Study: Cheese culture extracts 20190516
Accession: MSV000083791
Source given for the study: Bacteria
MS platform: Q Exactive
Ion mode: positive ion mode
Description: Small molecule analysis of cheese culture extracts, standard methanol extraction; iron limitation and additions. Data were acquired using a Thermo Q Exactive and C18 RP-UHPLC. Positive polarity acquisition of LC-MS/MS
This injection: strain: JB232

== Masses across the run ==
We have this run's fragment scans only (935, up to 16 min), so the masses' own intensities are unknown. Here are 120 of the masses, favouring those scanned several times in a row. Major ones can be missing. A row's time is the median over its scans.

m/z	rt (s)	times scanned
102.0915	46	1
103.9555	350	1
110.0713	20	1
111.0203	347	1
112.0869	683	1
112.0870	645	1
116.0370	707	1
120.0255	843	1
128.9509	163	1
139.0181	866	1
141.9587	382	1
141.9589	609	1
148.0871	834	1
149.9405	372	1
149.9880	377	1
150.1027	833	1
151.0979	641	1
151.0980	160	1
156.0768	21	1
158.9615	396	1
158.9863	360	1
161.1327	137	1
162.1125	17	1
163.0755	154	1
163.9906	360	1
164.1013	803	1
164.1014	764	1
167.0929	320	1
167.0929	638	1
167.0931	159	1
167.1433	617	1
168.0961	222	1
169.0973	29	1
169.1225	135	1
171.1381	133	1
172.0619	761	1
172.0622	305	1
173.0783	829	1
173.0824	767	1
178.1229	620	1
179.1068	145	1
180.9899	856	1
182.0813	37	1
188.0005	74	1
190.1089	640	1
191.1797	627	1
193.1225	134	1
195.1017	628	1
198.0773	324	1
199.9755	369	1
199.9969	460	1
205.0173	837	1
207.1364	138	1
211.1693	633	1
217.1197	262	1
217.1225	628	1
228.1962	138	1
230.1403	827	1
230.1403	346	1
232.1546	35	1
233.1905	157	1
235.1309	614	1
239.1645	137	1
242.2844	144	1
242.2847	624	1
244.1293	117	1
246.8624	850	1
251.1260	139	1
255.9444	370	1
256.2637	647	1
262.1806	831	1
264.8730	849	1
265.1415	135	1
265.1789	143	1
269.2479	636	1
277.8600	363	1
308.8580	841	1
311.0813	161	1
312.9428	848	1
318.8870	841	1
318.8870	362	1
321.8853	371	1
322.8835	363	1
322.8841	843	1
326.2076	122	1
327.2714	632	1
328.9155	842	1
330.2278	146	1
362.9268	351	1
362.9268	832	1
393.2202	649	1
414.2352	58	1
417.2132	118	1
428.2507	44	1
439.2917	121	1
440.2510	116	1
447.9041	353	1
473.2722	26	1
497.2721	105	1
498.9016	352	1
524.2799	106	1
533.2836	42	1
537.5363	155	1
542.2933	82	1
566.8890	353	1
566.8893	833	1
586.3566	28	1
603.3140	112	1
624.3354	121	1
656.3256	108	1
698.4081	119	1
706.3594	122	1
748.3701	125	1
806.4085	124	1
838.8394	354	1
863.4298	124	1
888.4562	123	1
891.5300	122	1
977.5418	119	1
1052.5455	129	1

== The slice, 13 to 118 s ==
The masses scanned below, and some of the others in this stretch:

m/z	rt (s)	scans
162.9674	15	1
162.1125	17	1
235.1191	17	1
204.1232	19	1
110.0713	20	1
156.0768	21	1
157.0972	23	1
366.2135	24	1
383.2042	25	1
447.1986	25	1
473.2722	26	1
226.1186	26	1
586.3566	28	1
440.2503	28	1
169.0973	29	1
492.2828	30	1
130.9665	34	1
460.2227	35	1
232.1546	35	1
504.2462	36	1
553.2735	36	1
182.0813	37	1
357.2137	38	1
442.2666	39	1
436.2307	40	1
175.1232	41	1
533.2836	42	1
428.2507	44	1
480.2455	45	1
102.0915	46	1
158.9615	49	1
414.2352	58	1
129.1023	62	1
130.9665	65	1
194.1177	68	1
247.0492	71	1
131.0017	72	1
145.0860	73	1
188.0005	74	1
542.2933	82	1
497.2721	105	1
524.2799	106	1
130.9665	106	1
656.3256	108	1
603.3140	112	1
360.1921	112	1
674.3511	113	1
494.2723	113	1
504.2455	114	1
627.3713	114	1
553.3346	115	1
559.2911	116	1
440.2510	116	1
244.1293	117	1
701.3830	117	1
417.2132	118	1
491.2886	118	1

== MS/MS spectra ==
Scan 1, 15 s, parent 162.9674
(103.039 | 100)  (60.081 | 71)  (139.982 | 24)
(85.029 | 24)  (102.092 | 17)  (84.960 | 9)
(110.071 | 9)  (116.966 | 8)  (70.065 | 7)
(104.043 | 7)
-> Reads as inorganic or metal-containing ion. This scan alone may not settle the call.

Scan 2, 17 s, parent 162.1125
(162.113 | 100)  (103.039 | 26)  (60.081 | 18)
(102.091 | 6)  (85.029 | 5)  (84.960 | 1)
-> Ion formula C7H16NO3+; adduct and structure open.
Peak formulas, by exact mass: m/z 60.081 C3H10N+ loss of C4H6O3; m/z 85.029 C4H5O2+; m/z 102.091 C5H12NO+ loss of C2H4O2; m/z 103.039 C4H7O3+ loss of C3H9N; m/z 162.113 C7H16NO3+ (precursor)

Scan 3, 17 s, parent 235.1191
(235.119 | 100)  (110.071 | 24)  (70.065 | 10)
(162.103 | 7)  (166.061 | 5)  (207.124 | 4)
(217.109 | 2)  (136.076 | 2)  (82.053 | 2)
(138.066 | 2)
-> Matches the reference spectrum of Cyclo(his-pro). Formula C11H14N4O2, ion [M+H]+, structure O=C1NC(Cc2cnc[nH]2)C(=O)N2CCCC12.
Peak formulas, by exact mass: m/z 70.065 C4H8N+ loss of C7H7N3O2; m/z 110.071 C5H8N3+ loss of C6H7NO2; m/z 138.066 C6H8N3O+ loss of C5H7NO; m/z 162.103 C9H12N3+ loss of C2H3NO2; m/z 166.061 C7H8N3O2+ loss of C4H7N; m/z 207.124 C10H15N4O+ loss of CO; m/z 217.109 C11H13N4O+ loss of H2O; m/z 235.119 C11H15N4O2+ (precursor)

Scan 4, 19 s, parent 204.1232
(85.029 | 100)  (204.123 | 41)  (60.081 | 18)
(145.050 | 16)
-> Ion formula C9H18NO4+; adduct and structure open. Class: Carboxylic acids and derivatives.
Peak formulas, by exact mass: m/z 60.081 C3H10N+ loss of C6H8O4; m/z 85.029 C4H5O2+ loss of C5H13NO2; m/z 145.050 C6H9O4+ loss of C3H9N; m/z 204.123 C9H18NO4+ (precursor)

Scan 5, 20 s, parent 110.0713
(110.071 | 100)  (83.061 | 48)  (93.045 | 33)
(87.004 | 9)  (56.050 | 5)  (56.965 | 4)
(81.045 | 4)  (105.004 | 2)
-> Ion formula C5H8N3+; adduct and structure open. May be an in-source fragment.
Peak formulas, by exact mass: m/z 56.050 C3H6N+ loss of C2H2N2; m/z 81.045 C4H5N2+ loss of CH3N; m/z 83.061 C4H7N2+ loss of HCN; m/z 93.045 C5H5N2+ loss of NH3; m/z 110.071 C5H8N3+ (precursor)

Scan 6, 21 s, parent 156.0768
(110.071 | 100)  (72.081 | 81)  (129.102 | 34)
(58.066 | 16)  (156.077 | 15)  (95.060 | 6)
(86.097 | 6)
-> Likely formula C6H9N3O2 ([M+H]+, ion C6H10N3O2+).
Chance of each structure for C6H9N3O2 [M+H]+: histidine, NC(Cc1c[nH]cn1)C(=O)O 0.39; Cc1ncc(N)n1CC(=O)O (in silico) 0.03; something else 0.58
Peak formulas, by exact mass: m/z 58.066 C3H8N+ loss of C3H2N2O2; m/z 72.081 C4H10N+ loss of C2N2O2; m/z 95.060 C5H7N2+ loss of CH3NO2; m/z 110.071 C5H8N3+ loss of CH2O2; m/z 156.077 C6H10N3O2+ (precursor)

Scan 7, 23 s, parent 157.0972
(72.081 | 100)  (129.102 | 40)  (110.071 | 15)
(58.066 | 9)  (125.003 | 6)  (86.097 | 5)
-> Ion formula C7H13N2O2+; adduct and structure open.
Peak formulas, by exact mass: m/z 58.066 C3H8N+ loss of C4H5NO2; m/z 72.081 C4H10N+ loss of C3H3NO2; m/z 86.097 C5H12N+ loss of C2HNO2; m/z 129.102 C6H13N2O+ loss of CO

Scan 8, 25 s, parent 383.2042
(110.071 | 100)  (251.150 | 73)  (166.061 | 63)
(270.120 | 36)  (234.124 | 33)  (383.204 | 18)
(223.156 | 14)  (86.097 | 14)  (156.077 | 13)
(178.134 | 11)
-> Formula only (level 4): C16H26N6O5, [M+H]+.
Peak formulas, by exact mass: m/z 86.097 C5H12N+; m/z 110.071 C5H8N3+; m/z 156.077 C6H10N3O2+; m/z 166.061 C7H8N3O2+; m/z 178.134 C10H16N3+; m/z 223.156 C11H19N4O+ loss of C5H8N2O4; m/z 234.124 C12H16N3O2+ loss of C4H11N3O3; m/z 251.150 C12H19N4O2+ loss of C4H8N2O3; m/z 270.120 C10H16N5O4+ loss of C6H11NO; m/z 383.204 C16H27N6O5+ (precursor)

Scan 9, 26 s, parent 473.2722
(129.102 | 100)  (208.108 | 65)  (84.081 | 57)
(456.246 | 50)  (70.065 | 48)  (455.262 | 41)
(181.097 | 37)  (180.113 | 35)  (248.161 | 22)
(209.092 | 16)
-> Tentative composition C20H37N6O7+.
Peak formulas, by exact mass: m/z 70.065 C4H8N+; m/z 84.081 C5H10N+; m/z 129.102 C6H13N2O+; m/z 180.113 C9H14N3O+; m/z 181.097 C9H13N2O2+; m/z 208.108 C10H14N3O2+; m/z 209.092 C10H13N2O3+; m/z 248.161 C10H22N3O4+; m/z 455.262 C20H35N6O6+ loss of H2O; m/z 456.246 C20H34N5O7+ loss of NH3

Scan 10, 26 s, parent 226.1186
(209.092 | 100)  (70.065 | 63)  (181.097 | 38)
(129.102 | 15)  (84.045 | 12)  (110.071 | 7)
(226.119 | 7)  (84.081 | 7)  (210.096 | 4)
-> Likely formula C10H15N3O3 ([M+H]+, ion C10H16N3O3+). Class: Carboxylic acids and derivatives.
Chance of each structure for C10H15N3O3 [M+H]+: NC(=O)CCC1NC(=O)C2CCCN2C1=O (in silico) 0.20; NC(=O)C1CCC(=O)N2CCCC2C(=O)N1 0.04; NC(=O)C1CCCN1C(=O)C1CCC(=O)N1 0.03; something else 0.73
Peak formulas, by exact mass: m/z 70.065 C4H8N+ loss of C6H8N2O3; m/z 84.045 C4H6NO+ loss of C6H10N2O2; m/z 84.081 C5H10N+ loss of C5H6N2O3; m/z 110.071 C5H8N3+ loss of C5H8O3; m/z 129.102 C6H13N2O+ loss of C4H3NO2; m/z 181.097 C9H13N2O2+ loss of CH3NO; m/z 209.092 C10H13N2O3+ loss of NH3; m/z 226.119 C10H16N3O3+ (precursor)

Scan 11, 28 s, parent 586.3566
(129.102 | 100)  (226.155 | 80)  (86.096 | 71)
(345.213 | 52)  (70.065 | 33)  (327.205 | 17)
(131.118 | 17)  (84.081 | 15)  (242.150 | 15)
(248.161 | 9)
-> Likely formula C26H47N7O8 ([M+H]+, ion C26H48N7O8+).
Peak formulas, by exact mass: m/z 70.065 C4H8N+; m/z 84.081 C5H10N+; m/z 86.096 C5H12N+; m/z 129.102 C6H13N2O+; m/z 131.118 C6H15N2O+; m/z 226.155 C11H20N3O2+; m/z 242.150 C11H20N3O3+; m/z 248.161 C10H22N3O4+; m/z 327.205 C17H29NO5+•; m/z 345.213 C15H29N4O5+

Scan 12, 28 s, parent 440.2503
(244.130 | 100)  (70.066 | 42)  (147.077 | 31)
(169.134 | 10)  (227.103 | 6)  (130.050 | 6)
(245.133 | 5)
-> Likely formula C20H33N5O6 ([M+H]+, ion C20H34N5O6+). Class: Polypeptides.
Chance of each structure for C20H33N5O6 [M+H]+: CC(C)C(NC(=O)C1CCCN1)C(=O)N1CCCC1C(=O)NC(CCC(N)=O)C(=O)O (in silico) 0.22; something else 0.78
Peak formulas, by exact mass: m/z 70.066 C4H8N+; m/z 130.050 C5H8NO3+; m/z 147.077 C5H11N2O3+; m/z 169.134 C9H17N2O+; m/z 227.103 C10H15N2O4+; m/z 244.130 C10H18N3O4+ loss of C10H16N2O2

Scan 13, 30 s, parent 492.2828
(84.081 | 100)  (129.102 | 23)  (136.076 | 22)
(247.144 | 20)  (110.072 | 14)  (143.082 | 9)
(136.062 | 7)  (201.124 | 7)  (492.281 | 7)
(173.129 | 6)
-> By mass alone: 173.129 C8H17N2O2+, 143.082 C6H11N2O2+, 136.076 C8H10NO+, 136.062 C5H6N5+, 129.102 C6H13N2O+, 110.072 C5H8N3+, 84.081 C5H10N+. Commonly read as 136.076 (tyrosine immonium), 84.081 (lysine or pipecolate immonium), though other structures fit.

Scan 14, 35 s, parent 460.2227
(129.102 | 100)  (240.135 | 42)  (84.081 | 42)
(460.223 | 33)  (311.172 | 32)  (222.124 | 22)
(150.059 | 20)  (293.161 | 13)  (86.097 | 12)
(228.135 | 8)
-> Likely formula C19H33N5O6S ([M+H]+, ion C19H34N5O6S+).
Chance of each structure for C19H33N5O6S [M+H]+: CSCCC(NC(=O)C(C)NC(=O)C(CCCCN)NC(=O)C1CCC(=O)N1)C(=O)O (in silico) 0.15; something else 0.85
Peak formulas, by exact mass: m/z 84.081 C5H10N+; m/z 86.097 C5H12N+; m/z 129.102 C6H13N2O+; m/z 150.059 C5H12NO2S+; m/z 222.124 C11H16N3O2+; m/z 228.135 C10H18N3O3+; m/z 240.135 C11H18N3O3+; m/z 293.161 C14H21N4O3+ loss of C5H13NO3S; m/z 311.172 C14H23N4O4+ loss of C5H11NO2S; m/z 460.223 C19H34N5O6S+ (precursor)

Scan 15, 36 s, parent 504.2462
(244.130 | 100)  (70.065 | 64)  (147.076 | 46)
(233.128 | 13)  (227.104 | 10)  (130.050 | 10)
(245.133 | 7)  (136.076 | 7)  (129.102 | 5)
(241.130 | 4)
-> Likely formula C24H33N5O7 ([M+H]+, ion C24H34N5O7+). Class: Polypeptides.
Chance of each structure for C24H33N5O7 [M+H]+: NC(=O)CCC(NC(=O)C1CCCN1C(=O)C(Cc1ccc(O)cc1)NC(=O)C1CCCN1)C(=O)O (in silico) 0.23; something else 0.77
Peak formulas, by exact mass: m/z 70.065 C4H8N+; m/z 129.102 C6H13N2O+; m/z 130.050 C5H8NO3+; m/z 136.076 C8H10NO+; m/z 147.076 C5H11N2O3+; m/z 233.128 C13H17N2O2+; m/z 241.130 C10H17N4O3+; m/z 244.130 C10H18N3O4+

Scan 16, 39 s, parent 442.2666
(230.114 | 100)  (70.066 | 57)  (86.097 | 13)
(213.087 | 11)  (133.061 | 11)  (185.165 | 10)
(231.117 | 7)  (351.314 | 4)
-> Likely formula C20H35N5O6 ([M+H]+, ion C20H36N5O6+).
Chance of each structure for C20H35N5O6 [M+H]+: CC(C)CC(N)C(=O)NC(C(=O)N1CCCC1C(=O)NC(CC(N)=O)C(=O)O)C(C)C (in silico) 0.07; CCC(C)C(N)C(=O)NC(C(=O)N1CCCC1C(=O)NC(CC(N)=O)C(=O)O)C(C)C (in silico) 0.04; something else 0.89
Peak formulas, by exact mass: m/z 70.066 C4H8N+; m/z 86.097 C5H12N+; m/z 133.061 C4H9N2O3+; m/z 185.165 C10H21N2O+; m/z 213.087 C9H13N2O4+; m/z 230.114 C9H16N3O4+

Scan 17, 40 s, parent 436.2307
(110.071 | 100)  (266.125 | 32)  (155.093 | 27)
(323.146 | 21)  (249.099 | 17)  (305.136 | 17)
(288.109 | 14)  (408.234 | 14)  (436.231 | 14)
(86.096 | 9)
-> Likely formula C19H29N7O5 ([M+H]+, ion C19H30N7O5+).
Peak formulas, by exact mass: m/z 86.096 C5H12N+; m/z 110.071 C5H8N3+; m/z 155.093 C6H11N4O+; m/z 249.099 C11H13N4O3+ loss of C8H17N3O2; m/z 266.125 C11H16N5O3+ loss of C8H14N2O2; m/z 288.109 C13H14N5O3+ loss of C6H16N2O2; m/z 305.136 C13H17N6O3+ loss of C6H13NO2; m/z 323.146 C13H19N6O4+ loss of C6H11NO; m/z 436.231 C19H30N7O5+ (precursor)

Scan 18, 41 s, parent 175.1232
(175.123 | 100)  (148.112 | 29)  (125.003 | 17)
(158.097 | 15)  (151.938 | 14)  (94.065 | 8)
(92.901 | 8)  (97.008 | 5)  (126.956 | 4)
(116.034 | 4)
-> Tentative composition C11H15N2+. The call may need more than this one scan.

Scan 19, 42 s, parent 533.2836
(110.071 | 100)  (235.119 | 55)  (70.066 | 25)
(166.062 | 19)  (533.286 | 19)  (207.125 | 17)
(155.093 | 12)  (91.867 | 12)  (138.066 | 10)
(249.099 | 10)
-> Tentative composition C24H37N8O6+.
Peak formulas, by exact mass: m/z 70.066 C4H8N+; m/z 110.071 C5H8N3+; m/z 138.066 C6H8N3O+; m/z 155.093 C6H11N4O+; m/z 166.062 C7H8N3O2+; m/z 207.125 C12H17NO2+•; m/z 235.119 C11H15N4O2+; m/z 249.099 C11H13N4O3+; m/z 533.286 C24H37N8O6+ (precursor)

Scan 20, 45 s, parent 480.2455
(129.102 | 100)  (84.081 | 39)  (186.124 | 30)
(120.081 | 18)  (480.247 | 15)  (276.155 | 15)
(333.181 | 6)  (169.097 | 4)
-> Likely formula C22H33N5O7 ([M+H]+, ion C22H34N5O7+). Class: Polypeptides.
Chance of each structure for C22H33N5O7 [M+H]+: NCCCCC(NC(=O)CNC(=O)C(N)Cc1ccccc1)C(=O)NC(CCC(=O)O)C(=O)O (in silico) 0.18; something else 0.82
Peak formulas, by exact mass: m/z 84.081 C5H10N+; m/z 120.081 C8H10N+; m/z 129.102 C6H13N2O+; m/z 169.097 C8H13N2O2+; m/z 186.124 C8H16N3O2+; m/z 276.155 C11H22N3O5+; m/z 333.181 C18H25N2O4+ loss of C4H9N3O3; m/z 480.247 C22H34N5O7+ (precursor)

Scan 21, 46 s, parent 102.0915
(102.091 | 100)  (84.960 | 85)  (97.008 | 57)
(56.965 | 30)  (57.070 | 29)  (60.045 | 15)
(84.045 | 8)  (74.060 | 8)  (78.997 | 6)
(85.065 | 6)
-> Ion formula C5H12NO+; adduct and structure open. Some main peaks are unassigned, so the spectrum may be mixed.

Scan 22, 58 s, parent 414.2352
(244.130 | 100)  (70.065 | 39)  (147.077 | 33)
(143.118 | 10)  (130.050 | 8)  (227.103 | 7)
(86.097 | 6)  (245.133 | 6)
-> Likely formula C18H31N5O6 ([M+H]+, ion C18H32N5O6+). Class: Polypeptides.
Chance of each structure for C18H31N5O6 [M+H]+: CC(C)CC(NC(=O)CN)C(=O)N1CCCC1C(=O)NC(CCC(N)=O)C(=O)O (in silico) 0.06; CCC(C)C(NC(=O)CN)C(=O)N1CCCC1C(=O)NC(CCC(N)=O)C(=O)O (in silico) 0.05; something else 0.89
Peak formulas, by exact mass: m/z 70.065 C4H8N+; m/z 86.097 C5H12N+; m/z 130.050 C5H8NO3+; m/z 143.118 C7H15N2O+; m/z 147.077 C5H11N2O3+; m/z 227.103 C10H15N2O4+ loss of C8H17N3O2; m/z 244.130 C10H18N3O4+ loss of C8H14N2O2

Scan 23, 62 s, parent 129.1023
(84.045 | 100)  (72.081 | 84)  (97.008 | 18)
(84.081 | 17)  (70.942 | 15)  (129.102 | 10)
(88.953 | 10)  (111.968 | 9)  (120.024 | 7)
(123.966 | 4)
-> Ion formula C6H13N2O+; adduct and structure open.
Peak formulas, by exact mass: m/z 72.081 C4H10N+ loss of C2H3NO; m/z 84.045 C4H6NO+ loss of C2H7N; m/z 84.081 C5H10N+ loss of CH3NO; m/z 129.102 C6H13N2O+ (precursor)

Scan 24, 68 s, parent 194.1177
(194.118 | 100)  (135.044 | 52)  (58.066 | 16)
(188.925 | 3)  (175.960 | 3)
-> Likely formula C11H15NO2 ([M+H]+, ion C11H16NO2+).
Chance of each structure for C11H15NO2 [M+H]+: 1,3-Benzodioxolylbutanamine, CCC(N)Cc1ccc2c(c1)OCO2 0.26; 3-[[ethyl(methyl)amino]methyl]benzoic acid, CCN(C)Cc1cccc(C(=O)O)c1 0.04; CNC(C)Cc1cccc(C(=O)O)c1 (in silico) 0.03; something else 0.67
Peak formulas, by exact mass: m/z 58.066 C3H8N+ loss of C8H8O2; m/z 135.044 C8H7O2+ loss of C3H9N; m/z 194.118 C11H16NO2+ (precursor)

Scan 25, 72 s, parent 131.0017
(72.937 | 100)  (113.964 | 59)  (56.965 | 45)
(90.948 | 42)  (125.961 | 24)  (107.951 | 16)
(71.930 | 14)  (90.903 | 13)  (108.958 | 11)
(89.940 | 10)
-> Reads as inorganic or metal-containing ion.

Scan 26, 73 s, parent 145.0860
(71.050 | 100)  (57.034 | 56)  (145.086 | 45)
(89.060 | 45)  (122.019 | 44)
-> Ion formula C7H13O3+; adduct and structure open.
Peak formulas, by exact mass: m/z 57.034 C3H5O+ loss of C4H8O2; m/z 71.050 C4H7O+ loss of C3H6O2; m/z 89.060 C4H9O2+ loss of C3H4O; m/z 145.086 C7H13O3+ (precursor)

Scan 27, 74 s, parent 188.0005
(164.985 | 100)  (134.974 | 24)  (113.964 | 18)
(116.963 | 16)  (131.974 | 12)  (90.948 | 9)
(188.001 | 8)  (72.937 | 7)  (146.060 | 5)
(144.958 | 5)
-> Reads as inorganic or metal-containing ion.

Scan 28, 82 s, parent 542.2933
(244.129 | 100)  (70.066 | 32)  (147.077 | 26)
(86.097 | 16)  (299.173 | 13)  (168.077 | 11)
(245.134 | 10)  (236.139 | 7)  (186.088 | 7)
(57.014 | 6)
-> Likely formula C23H39N7O8 ([M+H]+, ion C23H40N7O8+). Class: Polypeptides.
Chance of each structure for C23H39N7O8 [M+H]+: CC(C)CC(NC(=O)CNC(=O)C(N)CCC(N)=O)C(=O)N1CCCC1C(=O)NC(CCC(N)=O)C(=O)O (in silico) 0.10; CCC(C)C(NC(=O)CNC(=O)C(N)CCC(N)=O)C(=O)N1CCCC1C(=O)NC(CCC(N)=O)C(=O)O (in silico) 0.03; something else 0.87
Peak formulas, by exact mass: m/z 70.066 C4H8N+; m/z 86.097 C5H12N+; m/z 147.077 C5H11N2O3+; m/z 168.077 C7H10N3O2+; m/z 186.088 C7H12N3O3+; m/z 236.139 C12H18N3O2+; m/z 244.129 C10H18N3O4+; m/z 299.173 C15H25NO5+•

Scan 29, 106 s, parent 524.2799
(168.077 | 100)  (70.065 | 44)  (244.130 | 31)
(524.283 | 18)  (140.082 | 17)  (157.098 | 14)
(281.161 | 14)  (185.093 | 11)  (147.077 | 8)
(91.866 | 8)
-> By mass alone: 168.077 C7H10N3O2+, 157.098 C7H13N2O2+, 147.077 C5H11N2O3+, 140.082 C6H10N3O+, 70.065 C4H8N+. Commonly read as 70.065 (proline immonium), though other structures fit.

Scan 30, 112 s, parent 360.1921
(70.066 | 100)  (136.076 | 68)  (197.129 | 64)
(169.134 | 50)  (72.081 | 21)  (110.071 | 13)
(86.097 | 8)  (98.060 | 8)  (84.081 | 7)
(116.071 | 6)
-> Likely formula C19H25N3O4 ([M+H]+, ion C19H26N3O4+). Class: Carboxylic acids and derivatives.
Chance of each structure for C19H25N3O4 [M+H]+: CC(C)C1NC(=O)C2CCCN2C(=O)C(Cc2ccc(O)cc2)NC1=O (in silico) 0.16; something else 0.84
Peak formulas, by exact mass: m/z 70.066 C4H8N+; m/z 72.081 C4H10N+; m/z 84.081 C5H10N+; m/z 86.097 C5H12N+; m/z 98.060 C5H8NO+; m/z 110.071 C5H8N3+; m/z 116.071 C5H10NO2+; m/z 136.076 C8H10NO+; m/z 169.134 C9H17N2O+ loss of C10H9NO3; m/z 197.129 C10H17N2O2+ loss of C9H9NO2

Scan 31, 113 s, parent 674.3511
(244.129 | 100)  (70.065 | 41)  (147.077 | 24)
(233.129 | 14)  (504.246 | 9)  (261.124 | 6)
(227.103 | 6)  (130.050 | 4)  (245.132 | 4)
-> [M+H]+ of C32H47N7O9; a weak lead is CC(N)C(=O)NC(C(=O)N1CCCC1C(=O)NC(Cc1ccc(O)cc1)C(=O)N1CCCC1C(=O)NC(CCC(N)=O)C(=O)O)C(C)C or something close to it. Class: Carboxylic acids and derivatives.
Peak formulas, by exact mass: m/z 70.065 C4H8N+; m/z 130.050 C5H8NO3+; m/z 147.077 C5H11N2O3+; m/z 227.103 C10H15N2O4+; m/z 233.129 C13H17N2O2+; m/z 244.129 C10H18N3O4+; m/z 261.124 C14H17N2O3+; m/z 504.246 C24H34N5O7+ loss of C8H14N2O2

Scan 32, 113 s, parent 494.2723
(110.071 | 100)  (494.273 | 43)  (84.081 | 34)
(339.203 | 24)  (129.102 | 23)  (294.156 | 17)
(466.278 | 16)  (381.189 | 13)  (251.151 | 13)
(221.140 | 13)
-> Likely formula C22H35N7O6 ([M+H]+, ion C22H36N7O6+).
Peak formulas, by exact mass: m/z 84.081 C5H10N+; m/z 110.071 C5H8N3+; m/z 129.102 C6H13N2O+; m/z 251.151 C12H19N4O2+; m/z 294.156 C13H20N5O3+; m/z 339.203 C16H27N4O4+ loss of C6H9N3O2; m/z 381.189 C16H25N6O5+ loss of C6H11NO; m/z 466.278 C21H36N7O5+ loss of CO; m/z 494.273 C22H36N7O6+ (precursor)

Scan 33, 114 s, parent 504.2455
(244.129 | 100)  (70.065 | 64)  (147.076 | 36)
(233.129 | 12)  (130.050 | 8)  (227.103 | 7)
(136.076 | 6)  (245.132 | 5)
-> Ion formula C24H34N5O7+; adduct and structure open. Class: Polypeptides.
Peak formulas, by exact mass: m/z 70.065 C4H8N+; m/z 130.050 C5H8NO3+; m/z 136.076 C8H10NO+; m/z 147.076 C5H11N2O3+; m/z 227.103 C10H15N2O4+; m/z 233.129 C13H17N2O2+; m/z 244.129 C10H18N3O4+

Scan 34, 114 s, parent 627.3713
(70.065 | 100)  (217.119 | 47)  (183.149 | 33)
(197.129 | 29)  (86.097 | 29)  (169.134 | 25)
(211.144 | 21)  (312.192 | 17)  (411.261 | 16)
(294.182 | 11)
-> [M+H]+ of C29H50N6O9; a weak lead is CCC(C)C(NC(=O)C1CCCN1C(=O)C(N)C(C)C)C(=O)NC(C(=O)N1CCCC1C(=O)NC(C(=O)O)C(C)O)C(C)O or something close to it. Class: Polypeptides.
Chance of each structure for C29H50N6O9 [M+H]+: CCC(C)C(NC(=O)C1CCCN1C(=O)C(N)C(C)C)C(=O)NC(C(=O)N1CCCC1C(=O)NC(C(=O)O)C(C)O)C(C)O 0.12; CC(C)CC(NC(=O)C1CCCN1C(=O)C(N)C(C)C)C(=O)NC(C(=O)N1CCCC1C(=O)NC(C(=O)O)C(C)O)C(C)O (in silico) 0.03; something else 0.85
Peak formulas, by exact mass: m/z 70.065 C4H8N+; m/z 86.097 C5H12N+; m/z 169.134 C9H17N2O+; m/z 183.149 C10H19N2O+; m/z 197.129 C10H17N2O2+; m/z 211.144 C11H19N2O2+; m/z 217.119 C9H17N2O4+; m/z 294.182 C15H24N3O3+; m/z 312.192 C15H26N3O4+

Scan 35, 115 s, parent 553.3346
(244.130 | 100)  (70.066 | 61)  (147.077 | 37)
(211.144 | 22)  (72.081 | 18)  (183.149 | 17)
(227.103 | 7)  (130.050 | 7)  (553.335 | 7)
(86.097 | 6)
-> [M+H]+ of C26H44N6O7; a weak lead is CC(C)CC(N)C(=O)N1CCCC1C(=O)NC(C(=O)N1CCCC1C(=O)NC(CCC(N)=O)C(=O)O)C(C)C or something close to it.
Peak formulas, by exact mass: m/z 70.066 C4H8N+; m/z 72.081 C4H10N+; m/z 86.097 C5H12N+; m/z 130.050 C5H8NO3+; m/z 147.077 C5H11N2O3+; m/z 183.149 C10H19N2O+; m/z 211.144 C11H19N2O2+; m/z 227.103 C10H15N2O4+; m/z 244.130 C10H18N3O4+; m/z 553.335 C26H45N6O7+ (precursor)

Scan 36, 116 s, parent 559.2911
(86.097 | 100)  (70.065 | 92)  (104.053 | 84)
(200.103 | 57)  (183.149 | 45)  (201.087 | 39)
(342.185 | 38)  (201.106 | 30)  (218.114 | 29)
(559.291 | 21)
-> Likely formula C24H42N6O7S ([M+H]+, ion C24H43N6O7S+).
Chance of each structure for C24H42N6O7S [M+H]+: CCC(C)C(NC(=O)C1CCCN1C(=O)C(N)CCSC)C(=O)NC(CCC(N)=O)C(=O)NC(C)C(=O)O 0.29; CSCCC(N)C(=O)N1CCCC1C(=O)NC(CC(C)C)C(=O)NC(CCC(N)=O)C(=O)NC(C)C(=O)O (in silico) 0.05; something else 0.66
Peak formulas, by exact mass: m/z 70.065 C4H8N+; m/z 86.097 C5H12N+; m/z 104.053 C4H10NS+; m/z 183.149 C10H19N2O+; m/z 200.103 C8H14N3O3+; m/z 201.087 C8H13N2O4+; m/z 201.106 C9H17N2OS+; m/z 218.114 C8H16N3O4+; m/z 342.185 C16H28N3O3S+; m/z 559.291 C24H43N6O7S+ (precursor)

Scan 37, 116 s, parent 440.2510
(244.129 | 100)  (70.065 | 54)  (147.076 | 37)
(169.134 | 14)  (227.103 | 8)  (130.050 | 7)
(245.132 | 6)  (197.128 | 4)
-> Likely formula C20H33N5O6 ([M+H]+, ion C20H34N5O6+). Class: Polypeptides.
Chance of each structure for C20H33N5O6 [M+H]+: CC(C)C(NC(=O)C1CCCN1)C(=O)N1CCCC1C(=O)NC(CCC(N)=O)C(=O)O (in silico) 0.22; something else 0.78
Peak formulas, by exact mass: m/z 70.065 C4H8N+; m/z 130.050 C5H8NO3+; m/z 147.076 C5H11N2O3+; m/z 169.134 C9H17N2O+; m/z 197.128 C10H17N2O2+; m/z 227.103 C10H15N2O4+; m/z 244.129 C10H18N3O4+ loss of C10H16N2O2

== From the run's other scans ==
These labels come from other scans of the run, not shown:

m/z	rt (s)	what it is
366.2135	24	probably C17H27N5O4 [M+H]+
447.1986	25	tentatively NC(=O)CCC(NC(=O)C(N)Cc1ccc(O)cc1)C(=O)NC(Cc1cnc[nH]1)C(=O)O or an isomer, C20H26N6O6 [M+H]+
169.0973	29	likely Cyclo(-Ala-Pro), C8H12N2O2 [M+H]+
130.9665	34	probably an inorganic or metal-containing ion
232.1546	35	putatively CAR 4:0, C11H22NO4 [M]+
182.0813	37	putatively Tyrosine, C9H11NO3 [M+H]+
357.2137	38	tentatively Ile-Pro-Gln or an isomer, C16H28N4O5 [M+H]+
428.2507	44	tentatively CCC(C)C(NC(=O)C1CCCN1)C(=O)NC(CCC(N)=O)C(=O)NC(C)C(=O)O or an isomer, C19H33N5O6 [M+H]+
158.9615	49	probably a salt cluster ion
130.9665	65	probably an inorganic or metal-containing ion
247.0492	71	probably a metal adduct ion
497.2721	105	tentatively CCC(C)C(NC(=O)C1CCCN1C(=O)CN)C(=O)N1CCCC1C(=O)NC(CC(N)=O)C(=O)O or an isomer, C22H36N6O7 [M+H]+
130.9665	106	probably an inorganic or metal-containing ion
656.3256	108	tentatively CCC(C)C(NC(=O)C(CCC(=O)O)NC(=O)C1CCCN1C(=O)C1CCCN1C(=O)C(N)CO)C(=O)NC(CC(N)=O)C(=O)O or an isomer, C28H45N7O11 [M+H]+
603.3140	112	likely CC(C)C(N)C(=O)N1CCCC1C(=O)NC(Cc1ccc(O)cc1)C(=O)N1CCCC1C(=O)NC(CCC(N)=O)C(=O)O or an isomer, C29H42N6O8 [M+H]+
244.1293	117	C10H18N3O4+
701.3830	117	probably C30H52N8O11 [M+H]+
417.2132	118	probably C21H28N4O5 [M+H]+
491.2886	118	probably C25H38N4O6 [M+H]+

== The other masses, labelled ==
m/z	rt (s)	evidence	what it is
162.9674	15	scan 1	probably an inorganic or metal-containing ion
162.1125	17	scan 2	C7H16NO3+
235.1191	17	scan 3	putatively Cyclo(his-pro), C11H14N4O2 [M+H]+
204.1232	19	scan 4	C9H18NO4+
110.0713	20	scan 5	C5H8N3+
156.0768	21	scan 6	probably C6H9N3O2 [M+H]+
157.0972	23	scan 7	C7H13N2O2+
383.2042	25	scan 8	probably C16H26N6O5 [M+H]+
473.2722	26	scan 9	tentatively C20H37N6O7+
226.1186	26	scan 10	probably C10H15N3O3 [M+H]+
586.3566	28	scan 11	probably C26H47N7O8 [M+H]+
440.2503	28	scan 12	probably C20H33N5O6 [M+H]+
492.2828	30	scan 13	unknown
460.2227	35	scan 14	probably C19H33N5O6S [M+H]+
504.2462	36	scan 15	probably C24H33N5O7 [M+H]+
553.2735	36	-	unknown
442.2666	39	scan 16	probably C20H35N5O6 [M+H]+
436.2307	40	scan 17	probably C19H29N7O5 [M+H]+
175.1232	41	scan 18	tentatively C11H15N2+
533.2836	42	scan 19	tentatively C24H37N8O6+
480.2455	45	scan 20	probably C22H33N5O7 [M+H]+
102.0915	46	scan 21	probably C5H12NO+ (the spectrum may be mixed)
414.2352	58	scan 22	probably C18H31N5O6 [M+H]+
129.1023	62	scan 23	C6H13N2O+
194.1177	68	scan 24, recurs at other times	probably C11H15NO2 [M+H]+ (perhaps background, or a peak's tail)
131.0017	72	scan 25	probably an inorganic or metal-containing ion
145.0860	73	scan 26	C7H13O3+
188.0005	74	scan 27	probably an inorganic or metal-containing ion
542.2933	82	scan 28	probably C23H39N7O8 [M+H]+
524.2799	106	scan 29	unknown
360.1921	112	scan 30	probably C19H25N3O4 [M+H]+
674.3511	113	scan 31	tentatively CC(N)C(=O)NC(C(=O)N1CCCC1C(=O)NC(Cc1ccc(O)cc1)C(=O)N1CCCC1C(=O)NC(CCC(N)=O)C(=O)O)C(C)C or an isomer, C32H47N7O9 [M+H]+
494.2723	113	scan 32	probably C22H35N7O6 [M+H]+
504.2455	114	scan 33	C24H34N5O7+
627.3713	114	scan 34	tentatively CCC(C)C(NC(=O)C1CCCN1C(=O)C(N)C(C)C)C(=O)NC(C(=O)N1CCCC1C(=O)NC(C(=O)O)C(C)O)C(C)O or an isomer, C29H50N6O9 [M+H]+
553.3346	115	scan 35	tentatively CC(C)CC(N)C(=O)N1CCCC1C(=O)NC(C(=O)N1CCCC1C(=O)NC(CCC(N)=O)C(=O)O)C(C)C or an isomer, C26H44N6O7 [M+H]+
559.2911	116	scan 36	probably C24H42N6O7S [M+H]+
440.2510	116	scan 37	probably C20H33N5O6 [M+H]+